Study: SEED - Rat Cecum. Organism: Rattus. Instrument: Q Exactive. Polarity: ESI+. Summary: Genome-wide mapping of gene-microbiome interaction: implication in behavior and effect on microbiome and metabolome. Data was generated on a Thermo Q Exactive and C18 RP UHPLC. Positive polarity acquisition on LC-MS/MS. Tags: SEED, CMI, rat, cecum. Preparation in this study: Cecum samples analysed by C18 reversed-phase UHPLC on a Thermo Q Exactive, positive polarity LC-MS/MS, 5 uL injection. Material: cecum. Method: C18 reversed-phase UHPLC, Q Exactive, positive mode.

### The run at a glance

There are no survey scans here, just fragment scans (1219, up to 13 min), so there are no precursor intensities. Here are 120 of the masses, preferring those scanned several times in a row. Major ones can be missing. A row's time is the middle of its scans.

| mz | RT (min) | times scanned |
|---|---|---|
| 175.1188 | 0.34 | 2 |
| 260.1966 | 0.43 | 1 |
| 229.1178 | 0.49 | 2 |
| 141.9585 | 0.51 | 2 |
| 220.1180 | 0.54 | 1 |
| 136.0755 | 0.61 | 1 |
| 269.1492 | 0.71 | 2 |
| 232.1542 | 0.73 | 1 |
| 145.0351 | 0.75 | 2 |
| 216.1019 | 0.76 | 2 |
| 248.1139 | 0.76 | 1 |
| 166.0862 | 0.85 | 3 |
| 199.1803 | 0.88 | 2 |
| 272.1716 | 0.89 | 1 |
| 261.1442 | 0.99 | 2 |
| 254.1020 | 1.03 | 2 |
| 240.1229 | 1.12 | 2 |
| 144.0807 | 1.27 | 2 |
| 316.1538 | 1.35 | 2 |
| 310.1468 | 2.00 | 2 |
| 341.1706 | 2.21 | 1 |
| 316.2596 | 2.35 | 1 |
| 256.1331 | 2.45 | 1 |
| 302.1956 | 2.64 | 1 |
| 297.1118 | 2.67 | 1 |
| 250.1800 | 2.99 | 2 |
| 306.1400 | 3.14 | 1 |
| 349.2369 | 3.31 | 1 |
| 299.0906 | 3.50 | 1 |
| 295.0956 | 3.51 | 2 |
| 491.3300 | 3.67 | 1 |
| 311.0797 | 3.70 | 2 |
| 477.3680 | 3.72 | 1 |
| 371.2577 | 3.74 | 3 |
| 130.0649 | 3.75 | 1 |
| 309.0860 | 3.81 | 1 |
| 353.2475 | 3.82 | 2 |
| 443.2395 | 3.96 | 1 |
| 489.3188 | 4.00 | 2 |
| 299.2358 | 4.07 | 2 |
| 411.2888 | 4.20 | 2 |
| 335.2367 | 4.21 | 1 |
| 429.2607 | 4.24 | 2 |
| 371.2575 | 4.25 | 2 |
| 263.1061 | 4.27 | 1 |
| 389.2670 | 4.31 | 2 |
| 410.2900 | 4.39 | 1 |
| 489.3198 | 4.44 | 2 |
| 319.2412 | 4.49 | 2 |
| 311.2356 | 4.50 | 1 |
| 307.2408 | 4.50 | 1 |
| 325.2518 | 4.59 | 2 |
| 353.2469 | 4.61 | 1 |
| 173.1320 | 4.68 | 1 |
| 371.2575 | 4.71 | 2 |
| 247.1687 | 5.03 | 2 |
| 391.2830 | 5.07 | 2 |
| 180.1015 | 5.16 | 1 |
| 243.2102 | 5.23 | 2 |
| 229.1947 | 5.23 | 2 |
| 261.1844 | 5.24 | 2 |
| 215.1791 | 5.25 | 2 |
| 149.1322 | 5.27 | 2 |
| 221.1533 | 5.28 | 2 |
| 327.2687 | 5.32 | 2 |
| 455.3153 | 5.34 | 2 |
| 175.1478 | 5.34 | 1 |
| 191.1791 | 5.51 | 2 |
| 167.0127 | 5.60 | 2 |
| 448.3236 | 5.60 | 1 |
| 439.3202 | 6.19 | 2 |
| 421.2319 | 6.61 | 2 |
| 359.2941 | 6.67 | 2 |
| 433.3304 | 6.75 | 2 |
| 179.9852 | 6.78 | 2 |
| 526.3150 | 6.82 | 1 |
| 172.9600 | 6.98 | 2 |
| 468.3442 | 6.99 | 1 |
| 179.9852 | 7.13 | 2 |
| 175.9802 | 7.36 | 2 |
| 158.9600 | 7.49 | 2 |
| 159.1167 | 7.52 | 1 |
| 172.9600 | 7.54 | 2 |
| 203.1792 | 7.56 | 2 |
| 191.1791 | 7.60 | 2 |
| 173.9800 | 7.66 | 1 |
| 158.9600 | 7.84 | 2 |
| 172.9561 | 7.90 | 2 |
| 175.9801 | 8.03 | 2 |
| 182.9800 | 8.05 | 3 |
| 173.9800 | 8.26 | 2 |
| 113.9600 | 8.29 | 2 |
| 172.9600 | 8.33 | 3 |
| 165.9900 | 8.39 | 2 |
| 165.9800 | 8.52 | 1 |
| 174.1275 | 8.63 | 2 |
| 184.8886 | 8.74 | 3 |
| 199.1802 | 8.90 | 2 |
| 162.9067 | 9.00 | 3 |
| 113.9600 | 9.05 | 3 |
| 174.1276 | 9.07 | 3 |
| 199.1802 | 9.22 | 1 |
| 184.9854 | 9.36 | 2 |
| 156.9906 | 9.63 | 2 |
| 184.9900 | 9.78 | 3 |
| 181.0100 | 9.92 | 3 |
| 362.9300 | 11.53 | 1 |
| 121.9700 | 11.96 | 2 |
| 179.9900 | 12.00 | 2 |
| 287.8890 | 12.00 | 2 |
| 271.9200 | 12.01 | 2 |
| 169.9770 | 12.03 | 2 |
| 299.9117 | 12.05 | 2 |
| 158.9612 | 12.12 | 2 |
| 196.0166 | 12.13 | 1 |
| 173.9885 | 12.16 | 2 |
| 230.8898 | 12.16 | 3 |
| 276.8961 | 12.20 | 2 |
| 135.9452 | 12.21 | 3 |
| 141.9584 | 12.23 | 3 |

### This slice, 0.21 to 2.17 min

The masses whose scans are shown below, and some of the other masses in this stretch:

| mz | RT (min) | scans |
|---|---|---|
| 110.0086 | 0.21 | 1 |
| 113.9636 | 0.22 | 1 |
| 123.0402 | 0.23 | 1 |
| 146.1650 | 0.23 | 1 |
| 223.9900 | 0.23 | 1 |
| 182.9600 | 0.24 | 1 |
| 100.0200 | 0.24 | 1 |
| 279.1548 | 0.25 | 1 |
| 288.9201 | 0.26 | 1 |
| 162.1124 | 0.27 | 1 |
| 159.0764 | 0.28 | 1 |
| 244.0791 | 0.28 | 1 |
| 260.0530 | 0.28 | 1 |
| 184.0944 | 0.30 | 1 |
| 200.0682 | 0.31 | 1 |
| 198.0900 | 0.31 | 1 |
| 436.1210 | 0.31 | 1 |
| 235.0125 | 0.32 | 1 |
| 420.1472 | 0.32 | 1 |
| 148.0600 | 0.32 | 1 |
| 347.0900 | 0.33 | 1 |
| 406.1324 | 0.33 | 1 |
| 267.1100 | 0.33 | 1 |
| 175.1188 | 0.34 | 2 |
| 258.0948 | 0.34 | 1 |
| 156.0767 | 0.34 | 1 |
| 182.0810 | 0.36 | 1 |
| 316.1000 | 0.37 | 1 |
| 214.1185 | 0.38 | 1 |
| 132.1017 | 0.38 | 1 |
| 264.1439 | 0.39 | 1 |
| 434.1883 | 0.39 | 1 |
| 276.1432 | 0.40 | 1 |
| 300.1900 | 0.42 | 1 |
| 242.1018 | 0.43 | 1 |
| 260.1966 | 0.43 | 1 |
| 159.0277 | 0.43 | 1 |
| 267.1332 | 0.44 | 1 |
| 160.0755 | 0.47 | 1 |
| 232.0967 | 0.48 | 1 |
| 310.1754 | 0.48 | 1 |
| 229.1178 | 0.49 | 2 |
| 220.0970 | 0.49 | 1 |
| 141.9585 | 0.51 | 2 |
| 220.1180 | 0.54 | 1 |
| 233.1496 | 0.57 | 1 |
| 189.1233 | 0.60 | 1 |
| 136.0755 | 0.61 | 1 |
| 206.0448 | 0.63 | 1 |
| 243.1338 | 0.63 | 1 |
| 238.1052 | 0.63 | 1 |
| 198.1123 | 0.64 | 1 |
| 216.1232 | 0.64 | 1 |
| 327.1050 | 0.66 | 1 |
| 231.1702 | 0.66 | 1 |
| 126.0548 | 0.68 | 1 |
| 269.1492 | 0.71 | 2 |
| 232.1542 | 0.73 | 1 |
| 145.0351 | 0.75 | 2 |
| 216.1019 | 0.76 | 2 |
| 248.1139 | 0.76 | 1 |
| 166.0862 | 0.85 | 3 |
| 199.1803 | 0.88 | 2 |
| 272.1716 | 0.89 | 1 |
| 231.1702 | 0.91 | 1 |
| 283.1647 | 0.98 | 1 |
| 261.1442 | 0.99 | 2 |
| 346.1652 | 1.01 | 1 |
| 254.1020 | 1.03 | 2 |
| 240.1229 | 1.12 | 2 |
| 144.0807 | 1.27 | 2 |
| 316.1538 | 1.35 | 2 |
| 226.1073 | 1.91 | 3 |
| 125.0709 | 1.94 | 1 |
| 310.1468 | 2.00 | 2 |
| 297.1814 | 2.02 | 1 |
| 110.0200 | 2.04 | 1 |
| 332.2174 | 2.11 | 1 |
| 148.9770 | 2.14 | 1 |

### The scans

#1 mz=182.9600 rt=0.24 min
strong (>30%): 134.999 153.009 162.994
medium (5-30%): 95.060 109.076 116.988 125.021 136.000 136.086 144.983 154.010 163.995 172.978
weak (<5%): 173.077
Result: Likely calcium adduct ion: CaC6H2NO2Na+.

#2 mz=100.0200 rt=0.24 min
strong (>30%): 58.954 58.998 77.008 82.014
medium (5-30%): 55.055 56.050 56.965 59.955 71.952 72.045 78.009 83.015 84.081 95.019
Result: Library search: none. Formula: undetermined.

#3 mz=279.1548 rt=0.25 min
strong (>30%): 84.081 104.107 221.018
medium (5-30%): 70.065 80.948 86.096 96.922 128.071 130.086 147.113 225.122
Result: Ion C11H23N2O6+, likely [M+H]+ of C11H22N2O6; structure open. Class: Carboxylic acids and derivatives. This scan alone may not settle the call.
Structure candidates for C11H22N2O6 [M+H]+, most likely first:
  0.36 NC(CCCCNCC(=O)C(O)C(O)CO)C(=O)O
  0.21 NC(CCCCNCC1(O)OCC(O)C1O)C(=O)O
  0.43 not listed
Peaks:
  225.122: C11H17N2O3+ (loss of 3 H2O)
  147.113: C6H15N2O2+ (loss of C5H8O4)
  130.086: C6H12NO2+ (loss of C5H11NO4)
  128.071: C6H10NO2+ (loss of C5H13NO4)
  104.107: C5H14NO+ (loss of C6H9NO5)
  86.096: C5H12N+ (loss of C6H11NO6)
  84.081: C5H10N+ (loss of C6H13NO6)
  70.065: C4H8N+

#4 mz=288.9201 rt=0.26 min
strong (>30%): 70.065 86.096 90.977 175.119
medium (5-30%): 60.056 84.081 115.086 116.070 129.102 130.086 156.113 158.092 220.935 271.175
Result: Likely inorganic or metal-containing ion. This scan alone may not settle the call.

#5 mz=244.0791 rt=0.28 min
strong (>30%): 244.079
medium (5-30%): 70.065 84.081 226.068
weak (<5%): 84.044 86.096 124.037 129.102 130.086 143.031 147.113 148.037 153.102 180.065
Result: [M+Na]+ of C8H15NO6; a weak lead is N-acetylglucosamine, CC(=O)NC1C(O)OC(CO)C(O)C1O or something close to it. Class: Organooxygen compounds.
Structure candidates for C8H15NO6 [M+Na]+, most likely first:
  0.33 N-acetylglucosamine, CC(=O)NC1C(O)OC(CO)C(O)C1O
  0.19 N-Acetyl-D-Mannosamine, CC(=O)NC(C=O)C(O)C(O)C(O)CO
  0.48 not listed
Peaks:
  244.079: C8H15NNaO6+ (precursor)
  226.068: C8H13NNaO5+ (loss of H2O)
  143.031: C4H8NaO4+ (loss of C4H7NO2)
  130.086: C6H12NO2+ (loss of C2H3NaO4)
  124.037: C4H7NNaO2+ (loss of C4H8O4)
  86.096: C5H12N+ (loss of C3H3NaO6)
  84.081: C5H10N+ (loss of C3H5NaO6)
  84.044: C4H6NO+ (loss of C4H9NaO5)
  70.065: C4H8N+ (loss of C4H7NaO6)

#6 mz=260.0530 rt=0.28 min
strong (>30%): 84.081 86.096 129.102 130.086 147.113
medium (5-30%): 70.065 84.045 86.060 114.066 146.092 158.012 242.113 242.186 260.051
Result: Elutes with scan 5, and the two masses fit one molecule, C8H15NO6, as [M+Na]+ there and [M+K]+ here. Without that clue: Tentative composition C6H15NO8P+. The call may need more than this one scan.
Structure candidates for C6H14NO8P [M+H]+, most likely first:
  0.46 glycero-3-phosphoserine, NC(COP(=O)(O)OCC(O)CO)C(=O)O
  0.54 not listed
Peaks:
  260.051: C6H15NO8P+ (precursor)
  130.086: C6H12NO2+ (loss of H3O6P)
  86.096: C5H12N+ (loss of CH3O8P)
  86.060: C4H8NO+ (loss of C2H7O7P)
  84.081: C5H10N+ (loss of CH5O8P)
  84.045: C4H6NO+
  70.065: C4H8N+ (loss of C2H7O8P)

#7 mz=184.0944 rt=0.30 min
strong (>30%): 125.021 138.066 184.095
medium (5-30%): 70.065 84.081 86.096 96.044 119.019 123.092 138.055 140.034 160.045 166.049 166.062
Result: [M+Na]+ of C7H15NO3; best candidate, uncertain: Carnitine, C[N+](C)(C)CC(O)CC(=O)O.
Structure candidates for C7H16NO3 [M+Na]+, most likely first:
  0.54 Carnitine, C[N+](C)(C)CC(O)CC(=O)O
  0.46 not listed
Peaks:
  184.095: C7H15NNaO3+ (precursor)
  125.021: C4H6NaO3+ (loss of C3H9N)
  96.044: C5H6NO+
  86.096: C5H12N+ (loss of C2H3NaO3)
  84.081: C5H10N+ (loss of C2H5NaO3)
  70.065: C4H8N+ (loss of C3H7NaO3)

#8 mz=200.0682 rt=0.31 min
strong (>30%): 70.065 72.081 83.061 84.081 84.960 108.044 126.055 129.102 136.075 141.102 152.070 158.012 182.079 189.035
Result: Appears at about the same time as scan 7, and together they fit one molecule, C7H15NO3, as [M+Na]+ there and [M+K]+ here. That would make the ion C7H15KNO3+.

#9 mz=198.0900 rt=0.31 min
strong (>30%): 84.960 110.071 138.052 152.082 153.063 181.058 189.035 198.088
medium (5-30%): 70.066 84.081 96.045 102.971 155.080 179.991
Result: Ion C8H12N3O3+, likely [M+H]+ of C8H11N3O3; structure open.

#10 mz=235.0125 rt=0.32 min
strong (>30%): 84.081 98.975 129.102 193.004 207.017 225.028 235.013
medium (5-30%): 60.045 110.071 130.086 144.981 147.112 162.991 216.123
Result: Likely calcium adduct ion: CaC6H11O7+.

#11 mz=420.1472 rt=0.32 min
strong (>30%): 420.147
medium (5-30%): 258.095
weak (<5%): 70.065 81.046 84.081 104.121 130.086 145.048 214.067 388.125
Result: Tentative composition C15H27NNaO11+.
Peaks:
  420.147: C15H27NNaO11+ (precursor)
  258.095: C9H17NNaO6+ (loss of C6H10O5)
  214.067: C7H13NNaO5+
  145.048: C4H10NaO4+
  130.086: C6H12NO2+
  84.081: C5H10N+
  70.065: C4H8N+

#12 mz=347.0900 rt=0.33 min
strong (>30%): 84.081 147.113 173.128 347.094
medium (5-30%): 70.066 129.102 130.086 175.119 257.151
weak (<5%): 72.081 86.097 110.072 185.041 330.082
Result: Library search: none. Ranked ion formulas (unconfirmed): C13H19N2O7S+, score 0.61. Top candidate: [M+H]+ of C13H18N2O7S. Under C13H19N2O7S+: assigned product ions: 185.041 C12H9S+, 147.113 C6H15N2O2+, 130.086 C6H12NO2+, 129.102 C6H13N2O+, 86.097 C5H12N+, 84.081 C5H10N+, 72.081 C4H10N+, 70.066 C4H8N+.

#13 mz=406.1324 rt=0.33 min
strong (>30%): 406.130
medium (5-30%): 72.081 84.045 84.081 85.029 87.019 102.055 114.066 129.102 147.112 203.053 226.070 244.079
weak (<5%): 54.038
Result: Ion C14H25NNaO11+, likely [M+Na]+ of C14H25NO11; structure open. Class: Organooxygen compounds. This scan alone may not settle the call.
Structure candidates for C14H25NO11 [M+Na]+, most likely first:
  0.15 Glycan Lacto-N-biose, CC(=O)NC1C(O)OC(CO)C(O)C1OC1OC(CO)C(O)C(O)C1O
  0.08 CC(=O)NC1C(CO)OC(O)C(O)C1OC1OC(CO)C(O)C(O)C1O
  0.06 CC(=O)NC1C(O)OC(CO)C(O)C1OC1(CO)OC(CO)C(O)C1O
  0.04 GlcNAcbeta1-3Galbeta, CC(=O)NC1C(OC2C(O)C(O)OC(CO)C2O)OC(CO)C(O)C1O
  0.04 Gal.beta.1-4GlcNAc, CC(=O)NC1C(O)OC(CO)C(OC2OC(CO)C(O)C(O)C2O)C1O
  0.63 not listed
Peaks:
  406.130: C14H25NNaO11+ (precursor)
  244.079: C8H15NNaO6+ (loss of C6H10O5)
  203.053: C6H12NaO6+
  102.055: C4H8NO2+
  85.029: C4H5O2+
  84.081: C5H10N+
  84.045: C4H6NO+
  72.081: C4H10N+

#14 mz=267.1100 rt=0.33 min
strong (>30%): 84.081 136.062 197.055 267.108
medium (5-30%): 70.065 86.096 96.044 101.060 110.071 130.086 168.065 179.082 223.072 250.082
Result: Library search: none. Formula: undetermined. Fragments with one fitting formula: 168.065 C8H10NO3+, 136.062 C5H6N5+, 130.086 C6H12NO2+, 110.071 C5H8N3+, 101.060 C5H9O2+, 96.044 C5H6NO+, 86.096 C5H12N+, 84.081 C5H10N+, 70.065 C4H8N+. Commonly read as 136.062 (protonated adenine), 110.071 (histidine immonium), 86.096 (leucine or isoleucine immonium), though other structures fit.

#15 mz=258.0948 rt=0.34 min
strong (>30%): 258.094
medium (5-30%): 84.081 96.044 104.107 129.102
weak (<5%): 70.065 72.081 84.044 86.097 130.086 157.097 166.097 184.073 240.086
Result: [M+Na]+ of C9H17NO6; a weak lead is Methyl 2-acetamido-2-deoxy-glucopyranoside, COC1OC(CO)C(O)C(O)C1NC(C)=O or something close to it. Class: Organooxygen compounds. Another ion of the same compound would help confirm this.
Peaks:
  258.094: C9H17NNaO6+ (precursor)
  130.086: C6H12NO2+ (loss of C3H5NaO4)
  104.107: C5H14NO+ (loss of C4H3NaO5)
  96.044: C5H6NO+
  86.097: C5H12N+ (loss of C4H5NaO6)
  84.081: C5H10N+ (loss of C4H7NaO6)
  84.044: C4H6NO+ (loss of C5H11NaO5)
  72.081: C4H10N+ (loss of C5H7NaO6)
  70.065: C4H8N+ (loss of C5H9NaO6)

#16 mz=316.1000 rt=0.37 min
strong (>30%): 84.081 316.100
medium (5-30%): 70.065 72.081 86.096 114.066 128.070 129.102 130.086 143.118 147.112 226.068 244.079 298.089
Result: Likely N-Acetylmuramic Acid, CC(=O)NC1C(O)OC(CO)C(O)C1OC(C)C(=O)O (C11H19NO8, [M+Na]+). Class: Organooxygen compounds.
Structure candidates for C11H19NO8 [M+Na]+, most likely first:
  0.85 N-Acetylmuramic Acid, CC(=O)NC1C(O)OC(CO)C(O)C1OC(C)C(=O)O
  0.15 not listed
Peaks:
  316.100: C11H19NNaO8+ (precursor)
  298.089: C11H17NNaO7+ (loss of H2O)
  244.079: C8H15NNaO6+ (loss of C3H4O2)
  226.068: C8H13NNaO5+ (loss of C3H6O3)
  130.086: C6H12NO2+ (loss of C5H7NaO6)
  128.070: C6H10NO2+ (loss of C5H9NaO6)
  86.096: C5H12N+
  84.081: C5H10N+
  72.081: C4H10N+
  70.065: C4H8N+

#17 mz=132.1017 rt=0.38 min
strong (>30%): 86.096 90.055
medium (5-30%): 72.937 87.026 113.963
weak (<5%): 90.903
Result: Ion C6H14NO2+, likely [M+H]+ of C6H13NO2; structure open. Class: Carboxylic acids and derivatives. This scan alone may not settle the call.
Structure candidates for C6H13NO2 [M+H]+, most likely first:
  0.23 2-(propan-2-ylamino)propanoic acid, CC(C)NC(C)C(=O)O
  0.07 Leucine, CC(C)CC(N)C(=O)O
  0.70 not listed
Peaks:
  90.055: C3H8NO2+ (loss of C3H6)
  86.096: C5H12N+ (loss of CH2O2)

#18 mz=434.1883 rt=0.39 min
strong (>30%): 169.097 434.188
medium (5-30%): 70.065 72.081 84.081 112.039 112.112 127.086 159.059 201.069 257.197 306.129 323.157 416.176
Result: Ion C17H32N5O4S2+, likely [M+H]+ of C17H31N5O4S2; structure open. Class: Carboxylic acids and derivatives.
Peaks:
  434.188: C17H32N5O4S2+ (precursor)
  323.157: C12H27N4O2S2+ (loss of C5H5NO2)
  306.129: C12H24N3O2S2+ (loss of C5H8N2O2)
  257.197: C12H25N4O2+ (loss of C5H7NO2S2)
  201.069: C8H13N2O2S+
  169.097: C8H13N2O2+
  159.059: C6H11N2OS+
  127.086: C6H11N2O+
  112.112: C7H14N+
  112.039: C5H6NO2+
  84.081: C5H10N+
  72.081: C4H10N+
  70.065: C4H8N+

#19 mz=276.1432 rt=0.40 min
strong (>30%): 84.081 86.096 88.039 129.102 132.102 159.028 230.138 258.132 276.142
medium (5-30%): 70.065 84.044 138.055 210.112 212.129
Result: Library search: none. Formula: undetermined. Precursor loses H2O to 258.132, CH2O2 to 230.138. Fragments with one fitting formula: 132.102 C6H14NO2+, 129.102 C6H13N2O+, 88.039 C3H6NO2+, 86.096 C5H12N+, 84.081 C5H10N+, 84.044 C4H6NO+, 70.065 C4H8N+. Commonly read as 86.096 (leucine or isoleucine immonium), 84.081 (lysine or pipecolate immonium), 84.044 (glutamate or glutamine fragment), though other structures fit.

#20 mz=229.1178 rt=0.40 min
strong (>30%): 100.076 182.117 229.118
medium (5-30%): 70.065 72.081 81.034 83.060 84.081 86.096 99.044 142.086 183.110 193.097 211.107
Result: Composition C10H17N2O4+; not identified further.
Peaks:
  229.118: C10H17N2O4+ (precursor)
  211.107: C10H15N2O3+ (loss of H2O)
  193.097: C10H13N2O2+ (loss of 2 H2O)
  142.086: C7H12NO2+ (loss of C3H5NO2)
  100.076: C5H10NO+ (loss of C5H7NO3)
  99.044: C5H7O2+ (loss of C5H10N2O2)
  86.096: C5H12N+ (loss of C5H5NO4)
  84.081: C5H10N+ (loss of C5H7NO4)
  83.060: C4H7N2+ (loss of C6H10O4)
  81.034: C5H5O+ (loss of C5H12N2O3)
  72.081: C4H10N+ (loss of C6H7NO4)
  70.065: C4H8N+ (loss of C6H9NO4)

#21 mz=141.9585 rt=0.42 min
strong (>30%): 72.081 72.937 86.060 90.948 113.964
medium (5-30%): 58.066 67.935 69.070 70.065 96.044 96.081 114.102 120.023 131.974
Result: Likely iron adduct ion: FeC3H4NO2+. This scan alone may not settle the call.

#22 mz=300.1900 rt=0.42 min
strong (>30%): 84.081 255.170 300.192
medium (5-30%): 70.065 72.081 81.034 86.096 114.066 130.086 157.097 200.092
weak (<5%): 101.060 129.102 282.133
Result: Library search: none. Formula: undetermined. Precursor loses CH3NO to 255.170. Fragments with one fitting formula: 157.097 C7H13N2O2+, 130.086 C6H12NO2+, 129.102 C6H13N2O+, 114.066 C4H8N3O+, 101.060 C5H9O2+, 86.096 C5H12N+, 84.081 C5H10N+, 81.034 C5H5O+, 72.081 C4H10N+, 70.065 C4H8N+. Commonly read as 86.096 (leucine or isoleucine immonium), 84.081 (lysine or pipecolate immonium), 70.065 (proline immonium), though other structures fit.

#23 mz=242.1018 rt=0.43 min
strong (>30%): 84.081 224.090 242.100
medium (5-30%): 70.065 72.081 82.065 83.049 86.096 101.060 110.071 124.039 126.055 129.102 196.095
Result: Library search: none. Formula: undetermined. Precursor loses H2O to 224.090. Fragments with one fitting formula: 126.055 C6H8NO2+, 124.039 C6H6NO2+, 110.071 C5H8N3+, 101.060 C5H9O2+, 86.096 C5H12N+, 84.081 C5H10N+, 83.049 C5H7O+, 82.065 C5H8N+, 72.081 C4H10N+, 70.065 C4H8N+. Commonly read as 86.096 (leucine or isoleucine immonium), 84.081 (lysine or pipecolate immonium), 70.065 (proline immonium), though other structures fit.

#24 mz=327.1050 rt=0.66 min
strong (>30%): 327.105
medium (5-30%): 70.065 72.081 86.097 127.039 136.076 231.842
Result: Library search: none. Formula: undetermined. Fragments with one fitting formula: 136.076 C8H10NO+, 127.039 C6H7O3+, 86.097 C5H12N+, 72.081 C4H10N+, 70.065 C4H8N+. Commonly read as 136.076 (tyrosine immonium), 86.097 (leucine or isoleucine immonium), 70.065 (proline immonium), though other structures fit.

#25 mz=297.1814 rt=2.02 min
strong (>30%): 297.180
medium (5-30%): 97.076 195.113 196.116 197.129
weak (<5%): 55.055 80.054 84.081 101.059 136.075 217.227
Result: Tentative composition C15H25N2O4+. This scan alone may not settle the call.
Peaks:
  297.180: C15H25N2O4+ (precursor)
  197.129: C10H17N2O2+ (loss of C5H8O2)
  195.113: C10H15N2O2+ (loss of C5H10O2)
  136.075: C8H10NO+ (loss of C7H15NO3)
  101.059: C5H9O2+ (loss of C10H16N2O2)
  97.076: C5H9N2+
  84.081: C5H10N+
  55.055: C4H7+

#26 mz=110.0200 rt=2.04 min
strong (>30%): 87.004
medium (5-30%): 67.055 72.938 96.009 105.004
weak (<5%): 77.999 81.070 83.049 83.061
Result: Likely inorganic or metal-containing ion. This scan alone may not settle the call.

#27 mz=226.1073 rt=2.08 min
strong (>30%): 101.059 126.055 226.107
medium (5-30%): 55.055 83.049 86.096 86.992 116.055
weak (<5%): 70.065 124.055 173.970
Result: Tentative composition C11H16NO4+.
Structure candidates for C11H15NO4 [M+H]+, most likely first:
  0.35 5-(3-hydroxy-2-methyl-4-oxo-1-pyridinyl)pentanoic acid, Cc1c(O)c(=O)ccn1CCCCC(=O)O
  0.65 not listed
Peaks:
  226.107: C11H16NO4+ (precursor)
  126.055: C6H8NO2+ (loss of C5H8O2)
  101.059: C5H9O2+ (loss of C6H7NO2)
  86.096: C5H12N+ (loss of C6H4O4)
  83.049: C5H7O+ (loss of C6H9NO3)
  70.065: C4H8N+ (loss of C7H8O4)
  55.055: C4H7+ (loss of C7H9NO4)

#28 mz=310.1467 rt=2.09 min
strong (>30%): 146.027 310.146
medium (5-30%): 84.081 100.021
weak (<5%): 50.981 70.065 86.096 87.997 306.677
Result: Tentative composition C16H24NO3S+. This scan alone may not settle the call.
Structure candidates for C16H23NO3S [M+H]+, most likely first:
  0.24 CCC(C)(C)c1ccc(OCC2NC(C(=O)O)CS2)cc1
  0.07 Cc1ccc(C(C)(C)C)c(OCC2NC(C(=O)O)CS2)c1
  0.69 not listed
Peaks:
  310.146: C16H24NO3S+ (precursor)
  146.027: C5H8NO2S+ (loss of C11H16O)
  100.021: C4H6NS+
  86.096: C5H12N+
  84.081: C5H10N+
  70.065: C4H8N+

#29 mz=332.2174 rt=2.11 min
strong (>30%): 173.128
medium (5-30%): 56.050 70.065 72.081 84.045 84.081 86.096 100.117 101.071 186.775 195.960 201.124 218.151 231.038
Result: Ion C15H30N3O5+, likely [M+H]+ of C15H29N3O5; structure open.
Structure candidates for C15H29N3O5 [M+H]+, most likely first:
  0.21 Thr-Val-Leu, CC(C)CC(NC(=O)C(NC(=O)C(N)C(C)O)C(C)C)C(=O)O
  0.09 Thr-Val-Ile, CCC(C)C(NC(=O)C(NC(=O)C(N)C(C)O)C(C)C)C(=O)O
  0.70 not listed
Peaks:
  201.124: C9H17N2O3+ (loss of C6H13NO2)
  173.128: C8H17N2O2+ (loss of C7H13NO3)
  101.071: C4H9N2O+
  86.096: C5H12N+
  84.081: C5H10N+
  84.045: C4H6NO+
  72.081: C4H10N+
  70.065: C4H8N+
  56.050: C3H6N+

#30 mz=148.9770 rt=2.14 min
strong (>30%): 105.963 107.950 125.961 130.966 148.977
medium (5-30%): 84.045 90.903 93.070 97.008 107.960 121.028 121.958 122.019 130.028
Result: Likely iron adduct ion: FeC2H7NO3+. This scan alone may not settle the call.

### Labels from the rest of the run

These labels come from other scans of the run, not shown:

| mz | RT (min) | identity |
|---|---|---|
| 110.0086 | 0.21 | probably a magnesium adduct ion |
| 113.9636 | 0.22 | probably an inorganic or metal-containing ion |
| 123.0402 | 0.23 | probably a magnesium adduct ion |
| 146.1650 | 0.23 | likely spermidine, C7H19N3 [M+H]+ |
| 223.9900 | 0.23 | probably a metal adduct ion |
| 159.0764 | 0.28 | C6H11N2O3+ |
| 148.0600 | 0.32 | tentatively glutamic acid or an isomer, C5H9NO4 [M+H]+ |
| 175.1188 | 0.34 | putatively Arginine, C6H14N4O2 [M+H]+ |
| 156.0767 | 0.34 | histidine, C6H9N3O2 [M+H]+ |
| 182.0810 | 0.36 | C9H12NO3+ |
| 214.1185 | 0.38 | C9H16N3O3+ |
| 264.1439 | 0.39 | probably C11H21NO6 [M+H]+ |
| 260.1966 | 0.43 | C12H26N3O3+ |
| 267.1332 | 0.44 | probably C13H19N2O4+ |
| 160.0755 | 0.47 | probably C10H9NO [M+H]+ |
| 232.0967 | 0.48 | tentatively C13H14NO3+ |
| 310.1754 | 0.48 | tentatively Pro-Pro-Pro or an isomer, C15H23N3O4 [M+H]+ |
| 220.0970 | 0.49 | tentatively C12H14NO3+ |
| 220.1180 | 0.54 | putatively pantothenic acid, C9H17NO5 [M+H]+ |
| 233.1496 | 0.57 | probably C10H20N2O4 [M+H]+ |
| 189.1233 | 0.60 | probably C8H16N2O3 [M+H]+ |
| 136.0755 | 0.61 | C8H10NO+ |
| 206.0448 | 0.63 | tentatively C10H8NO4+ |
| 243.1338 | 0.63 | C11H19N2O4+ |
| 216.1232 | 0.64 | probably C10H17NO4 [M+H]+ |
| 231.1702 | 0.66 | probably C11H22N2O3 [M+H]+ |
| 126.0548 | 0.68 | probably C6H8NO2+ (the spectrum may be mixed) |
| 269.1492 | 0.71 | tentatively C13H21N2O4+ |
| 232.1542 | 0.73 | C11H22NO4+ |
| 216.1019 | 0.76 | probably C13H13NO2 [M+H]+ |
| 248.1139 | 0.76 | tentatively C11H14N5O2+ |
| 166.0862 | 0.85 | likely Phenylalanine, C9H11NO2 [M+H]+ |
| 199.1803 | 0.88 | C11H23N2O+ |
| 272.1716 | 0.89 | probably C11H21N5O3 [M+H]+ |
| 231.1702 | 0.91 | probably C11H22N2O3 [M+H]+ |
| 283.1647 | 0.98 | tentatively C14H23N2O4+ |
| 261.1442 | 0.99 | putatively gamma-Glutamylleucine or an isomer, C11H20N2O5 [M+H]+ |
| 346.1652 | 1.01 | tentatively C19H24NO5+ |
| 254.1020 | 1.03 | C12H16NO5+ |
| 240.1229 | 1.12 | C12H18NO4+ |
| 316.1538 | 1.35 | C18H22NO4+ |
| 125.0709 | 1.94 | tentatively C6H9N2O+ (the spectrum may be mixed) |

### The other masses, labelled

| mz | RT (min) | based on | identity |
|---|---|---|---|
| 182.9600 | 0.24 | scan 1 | probably a calcium adduct ion |
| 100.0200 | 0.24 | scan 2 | unknown |
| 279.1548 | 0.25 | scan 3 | probably C11H22N2O6 [M+H]+ |
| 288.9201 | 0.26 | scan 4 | probably an inorganic or metal-containing ion |
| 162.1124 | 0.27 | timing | probably [M+H]+ of the molecule that gives 184.0944 (tentatively Carnitine) |
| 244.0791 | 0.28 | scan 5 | tentatively N-acetylglucosamine or an isomer, C8H15NO6 [M+Na]+ |
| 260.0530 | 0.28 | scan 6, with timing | tentatively C6H15NO8P+, though it may just be [M+K]+ of the molecule that gives 244.0791 (tentatively N-acetylglucosamine or an isomer) |
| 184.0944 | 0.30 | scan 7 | tentatively Carnitine, C7H15NO3 [M+Na]+ |
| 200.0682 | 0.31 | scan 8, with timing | probably [M+K]+ of the molecule that gives 184.0944 (tentatively Carnitine) |
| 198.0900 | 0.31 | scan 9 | probably C8H11N3O3 [M+H]+ |
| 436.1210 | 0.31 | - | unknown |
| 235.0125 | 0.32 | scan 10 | probably a calcium adduct ion |
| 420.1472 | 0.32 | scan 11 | tentatively C15H27NNaO11+ |
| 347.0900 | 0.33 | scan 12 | unknown |
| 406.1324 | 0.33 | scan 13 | probably C14H25NO11 [M+Na]+ |
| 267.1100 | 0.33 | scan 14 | unknown |
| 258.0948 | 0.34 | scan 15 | tentatively Methyl 2-acetamido-2-deoxy-glucopyranoside or an isomer, C9H17NO6 [M+Na]+ |
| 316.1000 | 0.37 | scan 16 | likely N-Acetylmuramic Acid, C11H19NO8 [M+Na]+ |
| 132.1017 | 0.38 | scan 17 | probably C6H13NO2 [M+H]+ |
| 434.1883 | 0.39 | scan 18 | probably C17H31N5O4S2 [M+H]+ |
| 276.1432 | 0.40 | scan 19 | unknown |
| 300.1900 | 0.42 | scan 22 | unknown |
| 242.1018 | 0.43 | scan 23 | unknown |
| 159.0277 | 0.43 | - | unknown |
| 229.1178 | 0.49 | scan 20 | C10H17N2O4+ |
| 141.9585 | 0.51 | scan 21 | probably an iron adduct ion |
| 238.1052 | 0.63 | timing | probably [M+Na]+ of the molecule that gives 216.1232 (C10H17NO4) |
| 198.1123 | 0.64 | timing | probably [M+H-H2O]+ of the molecule that gives 216.1232 (C10H17NO4) |
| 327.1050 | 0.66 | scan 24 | unknown |
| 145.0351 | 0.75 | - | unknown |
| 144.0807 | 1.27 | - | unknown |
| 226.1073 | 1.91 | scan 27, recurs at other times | tentatively C11H16NO4+ (perhaps background, or a peak's tail) |
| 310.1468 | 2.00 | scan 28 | tentatively C16H24NO3S+ |
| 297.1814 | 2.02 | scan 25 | tentatively C15H25N2O4+ |
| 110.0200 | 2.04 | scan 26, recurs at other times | probably an inorganic or metal-containing ion (perhaps background, or a peak's tail) |
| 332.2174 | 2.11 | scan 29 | probably C15H29N3O5 [M+H]+ |
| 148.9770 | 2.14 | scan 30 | probably an iron adduct ion |

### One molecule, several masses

- At 0.30 min, 3 masses probably come from one molecule, tentatively Carnitine (C7H15NO3): 184.0944 [M+Na]+, 162.1124 [M+H]+ and 200.0682 [M+K]+.
- At 0.64 min, 3 masses probably come from one molecule, C10H17NO4: 216.1232 [M+H]+, 238.1052 [M+Na]+ and 198.1123 [M+H-H2O]+.